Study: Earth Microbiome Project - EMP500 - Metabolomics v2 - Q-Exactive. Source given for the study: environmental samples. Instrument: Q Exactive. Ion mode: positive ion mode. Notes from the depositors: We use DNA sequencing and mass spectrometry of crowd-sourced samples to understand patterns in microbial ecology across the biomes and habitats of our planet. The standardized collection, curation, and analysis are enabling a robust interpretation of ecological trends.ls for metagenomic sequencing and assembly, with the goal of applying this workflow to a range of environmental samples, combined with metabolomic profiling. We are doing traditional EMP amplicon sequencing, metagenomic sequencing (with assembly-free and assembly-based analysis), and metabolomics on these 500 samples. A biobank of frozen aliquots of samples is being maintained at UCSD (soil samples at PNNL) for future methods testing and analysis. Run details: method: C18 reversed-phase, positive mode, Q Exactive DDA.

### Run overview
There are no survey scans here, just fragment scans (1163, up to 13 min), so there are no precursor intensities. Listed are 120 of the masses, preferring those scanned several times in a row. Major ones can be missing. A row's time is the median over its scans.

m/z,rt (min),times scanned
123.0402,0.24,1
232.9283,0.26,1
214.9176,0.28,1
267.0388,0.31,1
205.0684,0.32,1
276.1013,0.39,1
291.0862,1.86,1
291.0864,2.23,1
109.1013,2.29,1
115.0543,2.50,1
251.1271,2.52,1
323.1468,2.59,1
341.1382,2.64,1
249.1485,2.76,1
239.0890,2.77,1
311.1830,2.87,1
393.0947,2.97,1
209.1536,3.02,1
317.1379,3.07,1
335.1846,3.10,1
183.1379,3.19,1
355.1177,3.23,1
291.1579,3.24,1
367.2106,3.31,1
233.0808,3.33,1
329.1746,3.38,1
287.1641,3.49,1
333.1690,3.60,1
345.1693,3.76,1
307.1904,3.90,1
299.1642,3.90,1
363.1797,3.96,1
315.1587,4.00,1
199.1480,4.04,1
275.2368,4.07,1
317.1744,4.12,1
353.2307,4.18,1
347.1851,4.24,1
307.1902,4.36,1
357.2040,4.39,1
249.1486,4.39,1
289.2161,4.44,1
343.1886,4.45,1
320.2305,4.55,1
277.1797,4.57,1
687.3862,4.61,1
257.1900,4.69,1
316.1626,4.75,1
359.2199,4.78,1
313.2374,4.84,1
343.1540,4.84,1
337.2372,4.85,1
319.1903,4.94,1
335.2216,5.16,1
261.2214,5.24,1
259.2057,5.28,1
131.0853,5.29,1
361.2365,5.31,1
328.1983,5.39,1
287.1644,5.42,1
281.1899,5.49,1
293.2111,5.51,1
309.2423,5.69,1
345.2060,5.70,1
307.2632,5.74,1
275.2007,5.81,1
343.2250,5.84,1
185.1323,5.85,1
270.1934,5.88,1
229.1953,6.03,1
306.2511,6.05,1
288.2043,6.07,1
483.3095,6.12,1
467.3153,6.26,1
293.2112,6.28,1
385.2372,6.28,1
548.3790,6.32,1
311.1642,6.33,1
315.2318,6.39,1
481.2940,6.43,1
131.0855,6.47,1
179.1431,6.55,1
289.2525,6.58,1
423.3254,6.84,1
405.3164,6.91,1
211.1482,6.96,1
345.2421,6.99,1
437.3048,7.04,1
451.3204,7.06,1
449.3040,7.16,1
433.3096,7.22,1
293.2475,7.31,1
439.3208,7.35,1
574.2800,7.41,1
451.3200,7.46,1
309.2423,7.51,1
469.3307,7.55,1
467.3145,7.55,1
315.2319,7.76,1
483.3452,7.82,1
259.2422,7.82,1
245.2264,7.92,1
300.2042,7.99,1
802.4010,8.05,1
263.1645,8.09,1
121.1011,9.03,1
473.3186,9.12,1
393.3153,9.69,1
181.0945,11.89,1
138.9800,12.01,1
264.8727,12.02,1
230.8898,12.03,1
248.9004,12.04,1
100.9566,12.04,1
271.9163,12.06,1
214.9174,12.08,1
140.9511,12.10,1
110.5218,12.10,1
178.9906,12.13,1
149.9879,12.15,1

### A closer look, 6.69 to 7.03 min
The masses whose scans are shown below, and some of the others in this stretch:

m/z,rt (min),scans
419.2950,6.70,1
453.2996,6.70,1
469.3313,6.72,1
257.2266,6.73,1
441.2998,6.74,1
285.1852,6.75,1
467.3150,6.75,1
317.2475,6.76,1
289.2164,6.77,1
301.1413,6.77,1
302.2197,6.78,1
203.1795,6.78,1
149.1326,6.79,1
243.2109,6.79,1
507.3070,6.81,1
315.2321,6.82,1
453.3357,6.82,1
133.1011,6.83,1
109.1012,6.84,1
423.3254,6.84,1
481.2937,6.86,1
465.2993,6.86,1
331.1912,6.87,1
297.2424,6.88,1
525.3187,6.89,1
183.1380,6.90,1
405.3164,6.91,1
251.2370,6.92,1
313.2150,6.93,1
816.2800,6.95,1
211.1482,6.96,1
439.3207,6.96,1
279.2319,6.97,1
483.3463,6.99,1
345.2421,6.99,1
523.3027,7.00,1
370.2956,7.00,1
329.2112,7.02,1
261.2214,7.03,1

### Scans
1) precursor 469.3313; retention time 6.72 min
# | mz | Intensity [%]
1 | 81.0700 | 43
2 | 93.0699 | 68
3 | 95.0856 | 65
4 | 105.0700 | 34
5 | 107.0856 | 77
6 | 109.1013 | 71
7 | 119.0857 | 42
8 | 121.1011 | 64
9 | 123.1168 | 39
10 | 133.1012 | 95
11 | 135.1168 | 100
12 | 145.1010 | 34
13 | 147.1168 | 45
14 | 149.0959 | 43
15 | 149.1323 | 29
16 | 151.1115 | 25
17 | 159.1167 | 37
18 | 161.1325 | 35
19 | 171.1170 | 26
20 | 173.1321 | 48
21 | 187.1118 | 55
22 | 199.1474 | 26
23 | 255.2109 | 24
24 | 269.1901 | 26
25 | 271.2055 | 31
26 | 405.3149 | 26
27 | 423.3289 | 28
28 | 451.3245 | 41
Level 3: C30H44O4 | [M+H]+ | C12=C3CC(C)(C(=O)O)CCC3(C)CCC1(C)C1(C)CCC3C(C)(C)C(=O)CCC3(C)C1C(=O)C2 or isomer.
Peak formulas, by exact mass: 81.0700 C6H9+ | 93.0699 C7H9+ | 95.0856 C7H11+ | 105.0700 C8H9+ | 107.0856 C8H11+ | 109.1013 C8H13+ | 119.0857 C9H11+ | 123.1168 C9H15+ | 149.0959 C10H13O+ | 149.1323 C11H17+ | 161.1325 C12H17+ | 199.1474 C15H19+

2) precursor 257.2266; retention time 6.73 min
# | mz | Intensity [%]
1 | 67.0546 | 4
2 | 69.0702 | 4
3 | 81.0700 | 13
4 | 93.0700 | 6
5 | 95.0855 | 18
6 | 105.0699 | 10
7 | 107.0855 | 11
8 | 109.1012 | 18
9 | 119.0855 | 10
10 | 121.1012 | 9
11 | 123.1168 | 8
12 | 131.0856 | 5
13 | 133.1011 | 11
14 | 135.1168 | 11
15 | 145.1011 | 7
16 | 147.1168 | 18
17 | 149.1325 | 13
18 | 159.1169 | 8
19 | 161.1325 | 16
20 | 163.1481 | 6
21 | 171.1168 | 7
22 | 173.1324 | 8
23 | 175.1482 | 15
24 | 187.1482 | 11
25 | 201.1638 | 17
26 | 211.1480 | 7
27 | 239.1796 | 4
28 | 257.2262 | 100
Ion formula C19H29+; adduct and structure open.
Peak formulas, by exact mass: 67.0546 C5H7+ | 69.0702 C5H9+ | 81.0700 C6H9+ | 93.0700 C7H9+ | 95.0855 C7H11+ | 105.0699 C8H9+ | 107.0855 C8H11+ | 109.1012 C8H13+ | 119.0855 C9H11+ | 123.1168 C9H15+ | 149.1325 C11H17+ | 161.1325 C12H17+ (C7H12 lost) | 163.1481 C12H19+ (C7H10 lost) | 175.1482 C13H19+ (C6H10 lost) | 187.1482 C14H19+ (C5H10 lost) | 201.1638 C15H21+ (C4H8 lost) | 257.2262 C19H29+ (precursor)

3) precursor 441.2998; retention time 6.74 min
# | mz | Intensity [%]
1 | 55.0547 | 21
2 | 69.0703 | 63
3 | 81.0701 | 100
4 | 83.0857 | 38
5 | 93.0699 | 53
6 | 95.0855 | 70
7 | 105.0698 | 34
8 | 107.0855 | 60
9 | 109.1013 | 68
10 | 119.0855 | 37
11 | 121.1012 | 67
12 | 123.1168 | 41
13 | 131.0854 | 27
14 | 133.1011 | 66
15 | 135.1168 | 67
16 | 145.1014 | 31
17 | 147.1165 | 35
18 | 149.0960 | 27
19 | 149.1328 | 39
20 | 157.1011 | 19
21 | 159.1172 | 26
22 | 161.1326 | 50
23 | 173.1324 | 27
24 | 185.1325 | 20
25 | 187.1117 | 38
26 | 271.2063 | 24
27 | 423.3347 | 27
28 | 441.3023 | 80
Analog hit: 11-Keto-beta-boswellic acid | CC1CCC2(C)CCC3(C)C(=CC(=O)C4C5(C)CCC(O)C(C)(C(=O)O)C5CCC43C)C2C1C | [M+H]+ | delta -30.0470 | -C2H6. (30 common, 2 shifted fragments) Formula C28H40O4, [M+H]+. The formula is firmer than the structure.
Peak formulas, by exact mass: 55.0547 C4H7+ | 69.0703 C5H9+ | 81.0701 C6H9+ | 83.0857 C6H11+ | 93.0699 C7H9+ | 95.0855 C7H11+ | 105.0698 C8H9+ | 107.0855 C8H11+ | 109.1013 C8H13+ | 119.0855 C9H11+ | 123.1168 C9H15+ | 149.0960 C10H13O+ | 149.1328 C11H17+ | 161.1326 C12H17+ | 185.1325 C14H17+ | 441.3023 C28H41O4+ (precursor)

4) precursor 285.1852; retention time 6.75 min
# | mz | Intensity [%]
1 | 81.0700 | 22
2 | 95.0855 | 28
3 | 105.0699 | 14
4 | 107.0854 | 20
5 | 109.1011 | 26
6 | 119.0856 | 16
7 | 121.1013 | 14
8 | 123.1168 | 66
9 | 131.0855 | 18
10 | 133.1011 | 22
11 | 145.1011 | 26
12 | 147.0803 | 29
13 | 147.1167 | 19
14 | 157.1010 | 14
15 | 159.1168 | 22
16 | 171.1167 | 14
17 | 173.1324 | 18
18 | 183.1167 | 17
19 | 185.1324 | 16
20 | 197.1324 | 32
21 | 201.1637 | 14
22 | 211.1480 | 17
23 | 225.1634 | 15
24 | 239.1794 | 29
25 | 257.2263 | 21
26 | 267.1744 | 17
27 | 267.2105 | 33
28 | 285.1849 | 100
Ion formula C19H25O2+; adduct and structure open.
Peak formulas, by exact mass: 81.0700 C6H9+ | 95.0855 C7H11+ | 105.0699 C8H9+ | 107.0854 C8H11+ | 109.1011 C8H13+ | 119.0856 C9H11+ | 123.1168 C9H15+ | 147.0803 C10H11O+ | 183.1167 C14H15+ | 185.1324 C14H17+ | 197.1324 C15H17+ (C4H8O2 lost) | 201.1637 C15H21+ (C4H4O2 lost) | 211.1480 C16H19+ (C3H6O2 lost) | 225.1634 C17H21+ (C2H4O2 lost) | 239.1794 C18H23+ (CH2O2 lost) | 267.1744 C19H23O+ (H2O lost) | 285.1849 C19H25O2+ (precursor)

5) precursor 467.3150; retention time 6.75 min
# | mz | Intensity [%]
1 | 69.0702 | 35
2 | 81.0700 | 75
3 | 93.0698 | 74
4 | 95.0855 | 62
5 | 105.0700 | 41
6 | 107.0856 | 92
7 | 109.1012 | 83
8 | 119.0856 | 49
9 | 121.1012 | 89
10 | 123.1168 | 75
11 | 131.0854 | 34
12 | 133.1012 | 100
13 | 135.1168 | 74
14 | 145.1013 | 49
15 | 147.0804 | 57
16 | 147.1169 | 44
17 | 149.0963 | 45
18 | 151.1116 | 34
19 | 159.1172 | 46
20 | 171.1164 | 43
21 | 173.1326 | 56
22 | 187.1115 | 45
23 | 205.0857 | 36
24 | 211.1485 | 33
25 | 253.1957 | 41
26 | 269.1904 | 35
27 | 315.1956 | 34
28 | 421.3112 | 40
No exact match. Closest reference: enoxolone, CC1(C(=O)O)CCC2(C)CCC3(C)C(=CC(=O)C4C5(C)CCC(O)C(C)(C)C5CCC43C)C2C1 ([M+H-H2O]+ 453.3363), shifted by +13.9793 (+O -H2). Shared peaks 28, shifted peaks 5. That gives C30H43O4+. The scaffold is a hypothesis.
Peak formulas, by exact mass: 69.0702 C5H9+ | 81.0700 C6H9+ | 93.0698 C7H9+ | 95.0855 C7H11+ | 105.0700 C8H9+ | 107.0856 C8H11+ | 109.1012 C8H13+ | 119.0856 C9H11+ | 123.1168 C9H15+ | 147.0804 C10H11O+ | 149.0963 C10H13O+ | 187.1115 C13H15O+ | 421.3112 C29H41O2+ (CH2O2 lost)

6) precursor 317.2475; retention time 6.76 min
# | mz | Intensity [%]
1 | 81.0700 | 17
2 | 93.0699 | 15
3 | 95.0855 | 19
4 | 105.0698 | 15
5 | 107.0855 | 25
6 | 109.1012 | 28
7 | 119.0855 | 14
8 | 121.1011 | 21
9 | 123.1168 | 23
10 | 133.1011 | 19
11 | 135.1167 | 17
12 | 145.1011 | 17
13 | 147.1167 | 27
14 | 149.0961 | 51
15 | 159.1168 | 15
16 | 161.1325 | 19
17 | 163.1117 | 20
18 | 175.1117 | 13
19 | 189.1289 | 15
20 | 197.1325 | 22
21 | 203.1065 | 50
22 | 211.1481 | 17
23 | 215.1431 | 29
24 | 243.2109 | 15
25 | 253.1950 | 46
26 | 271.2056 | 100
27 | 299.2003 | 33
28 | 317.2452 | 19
Likely formula C21H32O2 ([M+H]+, ion C21H33O2+).
Candidates for C21H32O2 [M+H]+, with the chance of each: 0.07 5beta-pregnan-3,20-dione, CC(=O)C1CCC2C3CCC4CC(=O)CCC4(C)C3CCC12C | 0.05 CCOC1CCC2(C)C(=CCC3C4CCC(=O)C4(C)CCC32)C1 | 0.88 not listed
Peak formulas, by exact mass: 81.0700 C6H9+ | 93.0699 C7H9+ | 95.0855 C7H11+ | 105.0698 C8H9+ | 107.0855 C8H11+ | 109.1012 C8H13+ | 119.0855 C9H11+ | 123.1168 C9H15+ | 149.0961 C10H13O+ | 161.1325 C12H17+ | 163.1117 C11H15O+ | 175.1117 C12H15O+ | 203.1065 C13H15O2+ | 215.1431 C15H19O+ | 243.2109 C18H27+ (C3H6O2 lost) | 253.1950 C19H25+ | 271.2056 C19H27O+ (C2H6O lost) | 317.2452 C21H33O2+ (precursor)

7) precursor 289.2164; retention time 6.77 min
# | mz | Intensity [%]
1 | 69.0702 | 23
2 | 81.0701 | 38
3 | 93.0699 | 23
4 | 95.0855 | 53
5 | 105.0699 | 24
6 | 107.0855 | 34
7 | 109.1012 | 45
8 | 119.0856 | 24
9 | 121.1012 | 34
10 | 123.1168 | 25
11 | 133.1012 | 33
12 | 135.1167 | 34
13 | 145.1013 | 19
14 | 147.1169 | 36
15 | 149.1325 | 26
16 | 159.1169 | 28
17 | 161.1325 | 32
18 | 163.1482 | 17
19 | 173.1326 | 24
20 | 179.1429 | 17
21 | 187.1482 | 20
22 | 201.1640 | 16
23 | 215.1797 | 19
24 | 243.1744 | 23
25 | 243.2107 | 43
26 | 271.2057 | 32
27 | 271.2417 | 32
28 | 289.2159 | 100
Ion formula C19H29O2+; adduct and structure open.
Peak formulas, by exact mass: 69.0702 C5H9+ | 81.0701 C6H9+ | 93.0699 C7H9+ | 95.0855 C7H11+ | 105.0699 C8H9+ | 107.0855 C8H11+ | 109.1012 C8H13+ | 119.0856 C9H11+ | 123.1168 C9H15+ | 149.1325 C11H17+ | 161.1325 C12H17+ | 163.1482 C12H19+ | 179.1429 C12H19O+ | 187.1482 C14H19+ | 201.1640 C15H21+ (C4H8O2 lost) | 215.1797 C16H23+ (C3H6O2 lost) | 243.1744 C17H23O+ (C2H6O lost) | 243.2107 C18H27+ (CH2O2 lost) | 271.2057 C19H27O+ (H2O lost) | 289.2159 C19H29O2+ (precursor)

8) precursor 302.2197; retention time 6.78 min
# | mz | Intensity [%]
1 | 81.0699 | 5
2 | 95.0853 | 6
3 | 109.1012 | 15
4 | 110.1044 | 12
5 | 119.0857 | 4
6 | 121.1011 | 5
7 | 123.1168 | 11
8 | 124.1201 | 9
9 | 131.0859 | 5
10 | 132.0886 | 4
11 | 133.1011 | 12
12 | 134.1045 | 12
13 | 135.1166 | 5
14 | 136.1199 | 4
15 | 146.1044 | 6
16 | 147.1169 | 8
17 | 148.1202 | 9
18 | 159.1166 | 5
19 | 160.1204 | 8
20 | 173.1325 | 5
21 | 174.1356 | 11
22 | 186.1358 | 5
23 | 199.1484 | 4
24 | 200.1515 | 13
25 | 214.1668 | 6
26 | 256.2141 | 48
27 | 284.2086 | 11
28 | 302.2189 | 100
Ion formula C20H29O2+; adduct and structure open. The selected precursor is its M+1 isotope peak.

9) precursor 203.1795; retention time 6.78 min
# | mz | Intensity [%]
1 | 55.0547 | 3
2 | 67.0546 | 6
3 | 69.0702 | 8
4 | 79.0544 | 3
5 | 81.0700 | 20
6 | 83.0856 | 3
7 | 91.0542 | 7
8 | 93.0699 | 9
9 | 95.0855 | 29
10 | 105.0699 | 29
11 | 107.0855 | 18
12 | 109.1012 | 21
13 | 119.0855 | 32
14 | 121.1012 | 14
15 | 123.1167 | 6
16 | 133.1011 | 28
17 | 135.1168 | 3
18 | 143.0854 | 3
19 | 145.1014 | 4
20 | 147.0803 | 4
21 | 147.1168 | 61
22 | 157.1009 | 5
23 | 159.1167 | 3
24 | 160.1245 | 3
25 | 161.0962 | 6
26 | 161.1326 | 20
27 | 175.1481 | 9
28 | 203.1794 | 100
Ion formula C15H23+; adduct and structure open.
Peak formulas, by exact mass: 55.0547 C4H7+ | 67.0546 C5H7+ | 69.0702 C5H9+ | 79.0544 C6H7+ | 81.0700 C6H9+ | 83.0856 C6H11+ | 91.0542 C7H7+ | 93.0699 C7H9+ | 95.0855 C7H11+ | 105.0699 C8H9+ (C7H14 lost) | 107.0855 C8H11+ (C7H12 lost) | 109.1012 C8H13+ (C7H10 lost) | 119.0855 C9H11+ (C6H12 lost) | 123.1167 C9H15+ (C6H8 lost) | 161.1326 C12H17+ (C3H6 lost) | 175.1481 C13H19+ (C2H4 lost) | 203.1794 C15H23+ (precursor)

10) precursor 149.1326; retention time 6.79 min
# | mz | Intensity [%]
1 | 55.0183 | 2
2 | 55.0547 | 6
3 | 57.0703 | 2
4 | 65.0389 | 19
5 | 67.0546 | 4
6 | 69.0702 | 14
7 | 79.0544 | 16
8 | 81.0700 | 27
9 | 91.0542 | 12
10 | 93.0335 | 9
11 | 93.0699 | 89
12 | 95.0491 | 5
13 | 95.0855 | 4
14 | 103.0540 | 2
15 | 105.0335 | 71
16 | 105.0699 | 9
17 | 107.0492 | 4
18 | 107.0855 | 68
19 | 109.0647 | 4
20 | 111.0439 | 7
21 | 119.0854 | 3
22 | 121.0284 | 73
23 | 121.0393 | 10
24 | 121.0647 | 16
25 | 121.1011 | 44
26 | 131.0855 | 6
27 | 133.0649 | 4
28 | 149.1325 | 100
Ion formula C11H17+; adduct and structure open.
Peak formulas, by exact mass: 55.0547 C4H7+ (C7H10 lost) | 65.0389 C5H5+ (C6H12 lost) | 67.0546 C5H7+ (C6H10 lost) | 69.0702 C5H9+ (C6H8 lost) | 79.0544 C6H7+ (C5H10 lost) | 81.0700 C6H9+ (C5H8 lost) | 91.0542 C7H7+ (C4H10 lost) | 93.0699 C7H9+ (C4H8 lost) | 95.0855 C7H11+ (C4H6 lost) | 105.0699 C8H9+ (C3H8 lost) | 107.0855 C8H11+ (C3H6 lost) | 149.1325 C11H17+ (precursor)

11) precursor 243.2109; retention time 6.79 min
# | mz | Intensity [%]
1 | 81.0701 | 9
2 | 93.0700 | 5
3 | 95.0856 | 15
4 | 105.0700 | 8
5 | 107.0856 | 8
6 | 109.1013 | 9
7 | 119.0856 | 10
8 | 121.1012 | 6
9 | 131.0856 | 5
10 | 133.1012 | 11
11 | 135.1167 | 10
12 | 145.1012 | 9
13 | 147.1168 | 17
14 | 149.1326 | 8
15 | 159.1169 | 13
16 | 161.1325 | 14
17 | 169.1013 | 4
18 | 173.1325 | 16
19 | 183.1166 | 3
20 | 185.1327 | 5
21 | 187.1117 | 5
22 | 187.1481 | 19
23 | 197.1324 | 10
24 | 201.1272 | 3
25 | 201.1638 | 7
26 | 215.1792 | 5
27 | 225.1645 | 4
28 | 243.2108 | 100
Ion formula C18H27+; adduct and structure open.
Peak formulas, by exact mass: 81.0701 C6H9+ | 93.0700 C7H9+ | 95.0856 C7H11+ | 105.0700 C8H9+ | 107.0856 C8H11+ | 109.1013 C8H13+ | 119.0856 C9H11+ | 149.1326 C11H17+ (C7H10 lost) | 161.1325 C12H17+ (C6H10 lost) | 185.1327 C14H17+ (C4H10 lost) | 187.1481 C14H19+ (C4H8 lost) | 201.1638 C15H21+ (C3H6 lost) | 215.1792 C16H23+ (C2H4 lost) | 243.2108 C18H27+ (precursor)

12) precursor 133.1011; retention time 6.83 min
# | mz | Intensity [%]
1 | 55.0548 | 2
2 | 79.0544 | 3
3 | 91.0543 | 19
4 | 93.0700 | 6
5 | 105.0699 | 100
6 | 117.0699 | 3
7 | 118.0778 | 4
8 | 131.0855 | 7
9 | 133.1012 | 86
Ion formula C10H13+; adduct and structure open.
Peak formulas, by exact mass: 91.0543 C7H7+ (C3H6 lost) | 93.0700 C7H9+ (C3H4 lost) | 105.0699 C8H9+ (C2H4 lost)

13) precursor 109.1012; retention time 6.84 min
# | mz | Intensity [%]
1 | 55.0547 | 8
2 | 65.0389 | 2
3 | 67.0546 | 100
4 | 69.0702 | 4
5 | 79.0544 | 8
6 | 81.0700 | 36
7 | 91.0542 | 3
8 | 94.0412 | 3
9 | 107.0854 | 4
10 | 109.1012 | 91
Ion formula C8H13+; adduct and structure open.
Peak formulas, by exact mass: 55.0547 C4H7+ (C4H6 lost) | 67.0546 C5H7+ (C3H6 lost) | 69.0702 C5H9+ (C3H4 lost) | 79.0544 C6H7+ (C2H6 lost) | 81.0700 C6H9+ (C2H4 lost) | 109.1012 C8H13+ (precursor)

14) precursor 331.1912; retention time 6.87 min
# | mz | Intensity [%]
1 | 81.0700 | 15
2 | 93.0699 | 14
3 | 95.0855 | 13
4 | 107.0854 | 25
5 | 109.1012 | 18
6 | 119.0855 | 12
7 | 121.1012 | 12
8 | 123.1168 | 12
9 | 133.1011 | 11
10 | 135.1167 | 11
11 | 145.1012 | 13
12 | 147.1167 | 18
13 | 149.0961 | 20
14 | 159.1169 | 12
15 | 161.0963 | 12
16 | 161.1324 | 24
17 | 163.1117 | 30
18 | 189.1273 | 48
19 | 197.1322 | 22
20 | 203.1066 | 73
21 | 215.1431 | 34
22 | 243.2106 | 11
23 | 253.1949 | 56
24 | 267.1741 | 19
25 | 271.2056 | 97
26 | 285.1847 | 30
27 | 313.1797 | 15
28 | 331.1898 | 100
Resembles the [M+H-H2O]+ spectrum of 7-hydroxy-1,4a-dimethyl-9-oxo-7-propan-2-yl-2,3,4,4b,5,6,10,10a-octahydrophenanthrene-1-carboxylic acid (CC(C)C1(O)C=C2C(=O)CC3C(C)(C(=O)O)CCCC3(C)C2CC1, m/z 317.2111); the precursor differs by +O -H2. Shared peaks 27, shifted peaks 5. That gives C20H27O4+. The scaffold is a hypothesis.
Peak formulas, by exact mass: 81.0700 C6H9+ | 93.0699 C7H9+ | 95.0855 C7H11+ | 107.0854 C8H11+ | 109.1012 C8H13+ | 119.0855 C9H11+ | 123.1168 C9H15+ | 149.0961 C10H13O+ | 161.0963 C11H13O+ | 161.1324 C12H17+ | 163.1117 C11H15O+ | 189.1273 C13H17O+ | 197.1322 C15H17+ | 203.1066 C13H15O2+ | 215.1431 C15H19O+ | 243.2106 C18H27+ (C2O4 lost) | 253.1949 C19H25+ (CH2O4 lost) | 267.1741 C19H23O+ (CH2O2 + H2O lost) | 285.1847 C19H25O2+ (CH2O2 lost) | 313.1797 C20H25O3+ (H2O lost) | 331.1898 C20H27O4+ (precursor)

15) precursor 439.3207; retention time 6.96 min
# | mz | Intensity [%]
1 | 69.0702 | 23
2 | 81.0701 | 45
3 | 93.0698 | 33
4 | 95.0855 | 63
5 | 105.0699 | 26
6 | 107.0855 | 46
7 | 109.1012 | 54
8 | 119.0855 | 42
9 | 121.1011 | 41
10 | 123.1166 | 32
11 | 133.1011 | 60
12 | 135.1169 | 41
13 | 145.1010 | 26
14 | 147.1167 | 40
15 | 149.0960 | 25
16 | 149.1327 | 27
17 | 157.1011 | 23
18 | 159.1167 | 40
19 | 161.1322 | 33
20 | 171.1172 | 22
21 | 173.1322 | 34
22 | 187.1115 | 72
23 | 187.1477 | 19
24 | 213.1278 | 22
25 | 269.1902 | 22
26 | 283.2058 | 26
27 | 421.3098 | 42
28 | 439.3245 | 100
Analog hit: 9-acetyl-17-hydroxy-10,14-dimethyl-20-oxahexacyclo[11.9.0.0<2,10>.0<4,9>.0<14, 19>.0<19,21>]docosane | CC(=O)C12CCCCC1CC1C3CC4OC45CC(O)CCC5(C)C3CCC12C | [M+H-H2O]+ | delta +70.0419 | +C4H6O. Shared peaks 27, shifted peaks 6. That gives C29H43O3+. The link is tentative.
Peak formulas, by exact mass: 81.0701 C6H9+ | 93.0698 C7H9+ | 95.0855 C7H11+ | 105.0699 C8H9+ | 107.0855 C8H11+ | 109.1012 C8H13+ | 119.0855 C9H11+ | 149.0960 C10H13O+ | 149.1327 C11H17+ | 161.1322 C12H17+ | 187.1115 C13H15O+ | 187.1477 C14H19+ | 213.1278 C15H17O+ | 269.1902 C19H25O+ | 283.2058 C20H27O+ | 421.3098 C29H41O2+ (H2O lost) | 439.3245 C29H43O3+ (precursor)

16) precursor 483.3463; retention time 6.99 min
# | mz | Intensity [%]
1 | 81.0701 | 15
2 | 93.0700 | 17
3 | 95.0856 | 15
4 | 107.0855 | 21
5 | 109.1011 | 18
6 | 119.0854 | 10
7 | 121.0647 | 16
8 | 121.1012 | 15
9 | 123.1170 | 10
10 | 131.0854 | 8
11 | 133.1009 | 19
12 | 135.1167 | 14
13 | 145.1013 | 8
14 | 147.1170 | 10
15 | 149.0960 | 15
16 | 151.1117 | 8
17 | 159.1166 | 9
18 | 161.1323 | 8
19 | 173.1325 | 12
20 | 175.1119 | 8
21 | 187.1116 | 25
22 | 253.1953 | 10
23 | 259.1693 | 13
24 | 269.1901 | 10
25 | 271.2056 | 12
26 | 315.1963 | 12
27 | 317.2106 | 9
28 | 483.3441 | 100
Ion formula C31H47O4+; adduct and structure open.
Peak formulas, by exact mass: 81.0701 C6H9+ | 93.0700 C7H9+ | 95.0856 C7H11+ | 107.0855 C8H11+ | 109.1011 C8H13+ | 119.0854 C9H11+ | 121.0647 C8H9O+ | 123.1170 C9H15+ | 149.0960 C10H13O+ | 151.1117 C10H15O+ | 161.1323 C12H17+ | 175.1119 C12H15O+ | 187.1116 C13H15O+ | 253.1953 C19H25+ | 259.1693 C17H23O2+ | 269.1901 C19H25O+ | 271.2056 C19H27O+ | 315.1963 C20H27O3+ | 317.2106 C20H29O3+ | 483.3441 C31H47O4+ (precursor)

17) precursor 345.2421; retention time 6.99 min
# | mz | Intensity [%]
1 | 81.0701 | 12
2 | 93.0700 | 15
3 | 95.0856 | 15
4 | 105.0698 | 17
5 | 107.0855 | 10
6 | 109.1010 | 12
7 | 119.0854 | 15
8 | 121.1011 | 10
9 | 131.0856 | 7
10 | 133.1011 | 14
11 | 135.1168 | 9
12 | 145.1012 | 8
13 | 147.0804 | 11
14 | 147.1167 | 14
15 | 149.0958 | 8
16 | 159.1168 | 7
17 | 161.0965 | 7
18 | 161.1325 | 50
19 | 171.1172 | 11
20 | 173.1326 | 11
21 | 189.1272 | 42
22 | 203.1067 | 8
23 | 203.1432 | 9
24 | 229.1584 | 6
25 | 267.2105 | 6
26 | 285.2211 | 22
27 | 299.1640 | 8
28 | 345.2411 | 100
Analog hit: FA 20:5 ethyl ester | [M+H]+ | delta +13.9793 | +O -H2. (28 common, 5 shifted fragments) Ion C22H33O3+, neutral C22H32O3. Suggests CH2 oxidized to a carbonyl. The scaffold is a hypothesis.
Peak formulas, by exact mass: 81.0701 C6H9+ | 93.0700 C7H9+ | 95.0856 C7H11+ | 105.0698 C8H9+ | 107.0855 C8H11+ | 109.1010 C8H13+ | 119.0854 C9H11+ | 147.0804 C10H11O+ | 149.0958 C10H13O+ | 161.0965 C11H13O+ | 161.1325 C12H17+ | 189.1272 C13H17O+ | 203.1067 C13H15O2+ | 203.1432 C14H19O+ | 267.2105 C20H27+ (C2H6O3 lost) | 285.2211 C20H29O+ (C2H4O2 lost) | 345.2411 C22H33O3+ (precursor)

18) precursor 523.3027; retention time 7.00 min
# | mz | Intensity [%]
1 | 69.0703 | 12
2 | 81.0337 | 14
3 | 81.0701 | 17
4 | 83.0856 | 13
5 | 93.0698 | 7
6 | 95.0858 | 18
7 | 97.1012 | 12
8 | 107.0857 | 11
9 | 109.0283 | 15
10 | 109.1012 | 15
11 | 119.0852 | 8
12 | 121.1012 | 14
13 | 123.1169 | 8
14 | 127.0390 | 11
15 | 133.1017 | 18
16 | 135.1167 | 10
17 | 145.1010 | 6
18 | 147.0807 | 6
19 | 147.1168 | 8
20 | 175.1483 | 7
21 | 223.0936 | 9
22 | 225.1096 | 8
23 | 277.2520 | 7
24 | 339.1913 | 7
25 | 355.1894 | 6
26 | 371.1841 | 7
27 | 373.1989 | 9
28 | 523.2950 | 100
Fragments with one fitting formula: 127.0390 C6H7O3+, 123.1169 C9H15+, 119.0852 C9H11+, 109.1012 C8H13+, 109.0283 C6H5O2+, 107.0857 C8H11+, 97.1012 C7H13+, 95.0858 C7H11+, 93.0698 C7H9+, 83.0856 C6H11+, 81.0701 C6H9+, 81.0337 C5H5O+, 69.0703 C5H9+. No formula scored well. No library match.

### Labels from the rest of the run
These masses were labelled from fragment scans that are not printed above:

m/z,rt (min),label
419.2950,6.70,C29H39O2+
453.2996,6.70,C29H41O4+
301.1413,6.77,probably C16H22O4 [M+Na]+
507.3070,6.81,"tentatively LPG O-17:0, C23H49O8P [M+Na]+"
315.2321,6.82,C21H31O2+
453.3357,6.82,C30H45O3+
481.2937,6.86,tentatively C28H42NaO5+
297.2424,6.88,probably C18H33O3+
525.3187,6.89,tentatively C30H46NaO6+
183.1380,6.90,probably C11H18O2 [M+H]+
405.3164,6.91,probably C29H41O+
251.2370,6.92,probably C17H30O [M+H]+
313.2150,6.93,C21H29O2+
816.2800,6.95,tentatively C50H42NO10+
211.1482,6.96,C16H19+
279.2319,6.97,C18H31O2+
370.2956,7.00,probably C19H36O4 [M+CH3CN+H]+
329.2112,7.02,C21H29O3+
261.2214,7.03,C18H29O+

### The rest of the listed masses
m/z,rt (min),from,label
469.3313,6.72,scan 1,"tentatively CC1(C(=O)O)CCC2(C)CCC3(C)C(=C2C1)CC(=O)C1C2(C)CCC(=O)C(C)(C)C2CCC13C or an isomer, C30H44O4 [M+H]+"
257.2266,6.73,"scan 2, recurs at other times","C19H29+ (perhaps background, or a peak's tail)"
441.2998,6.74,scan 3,probably C28H40O4 [M+H]+
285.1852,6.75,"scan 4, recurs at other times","C19H25O2+ (perhaps background, or a peak's tail)"
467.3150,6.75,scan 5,C30H43O4+
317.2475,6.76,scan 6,probably C21H32O2 [M+H]+
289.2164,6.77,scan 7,C19H29O2+
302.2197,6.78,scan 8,perhaps an isotope peak of C20H29O2+
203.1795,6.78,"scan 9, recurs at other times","C15H23+ (perhaps background, or a peak's tail)"
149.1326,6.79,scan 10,C11H17+
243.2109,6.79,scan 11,C18H27+
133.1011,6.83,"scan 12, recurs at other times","C10H13+ (perhaps background, or a peak's tail)"
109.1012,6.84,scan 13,C8H13+
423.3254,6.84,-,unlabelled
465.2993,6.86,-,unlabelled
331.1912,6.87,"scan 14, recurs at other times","C20H27O4+ (perhaps background, or a peak's tail)"
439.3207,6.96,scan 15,C29H43O3+
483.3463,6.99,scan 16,C31H47O4+
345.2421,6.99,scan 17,probably C22H32O3 [M+H]+
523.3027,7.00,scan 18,unlabelled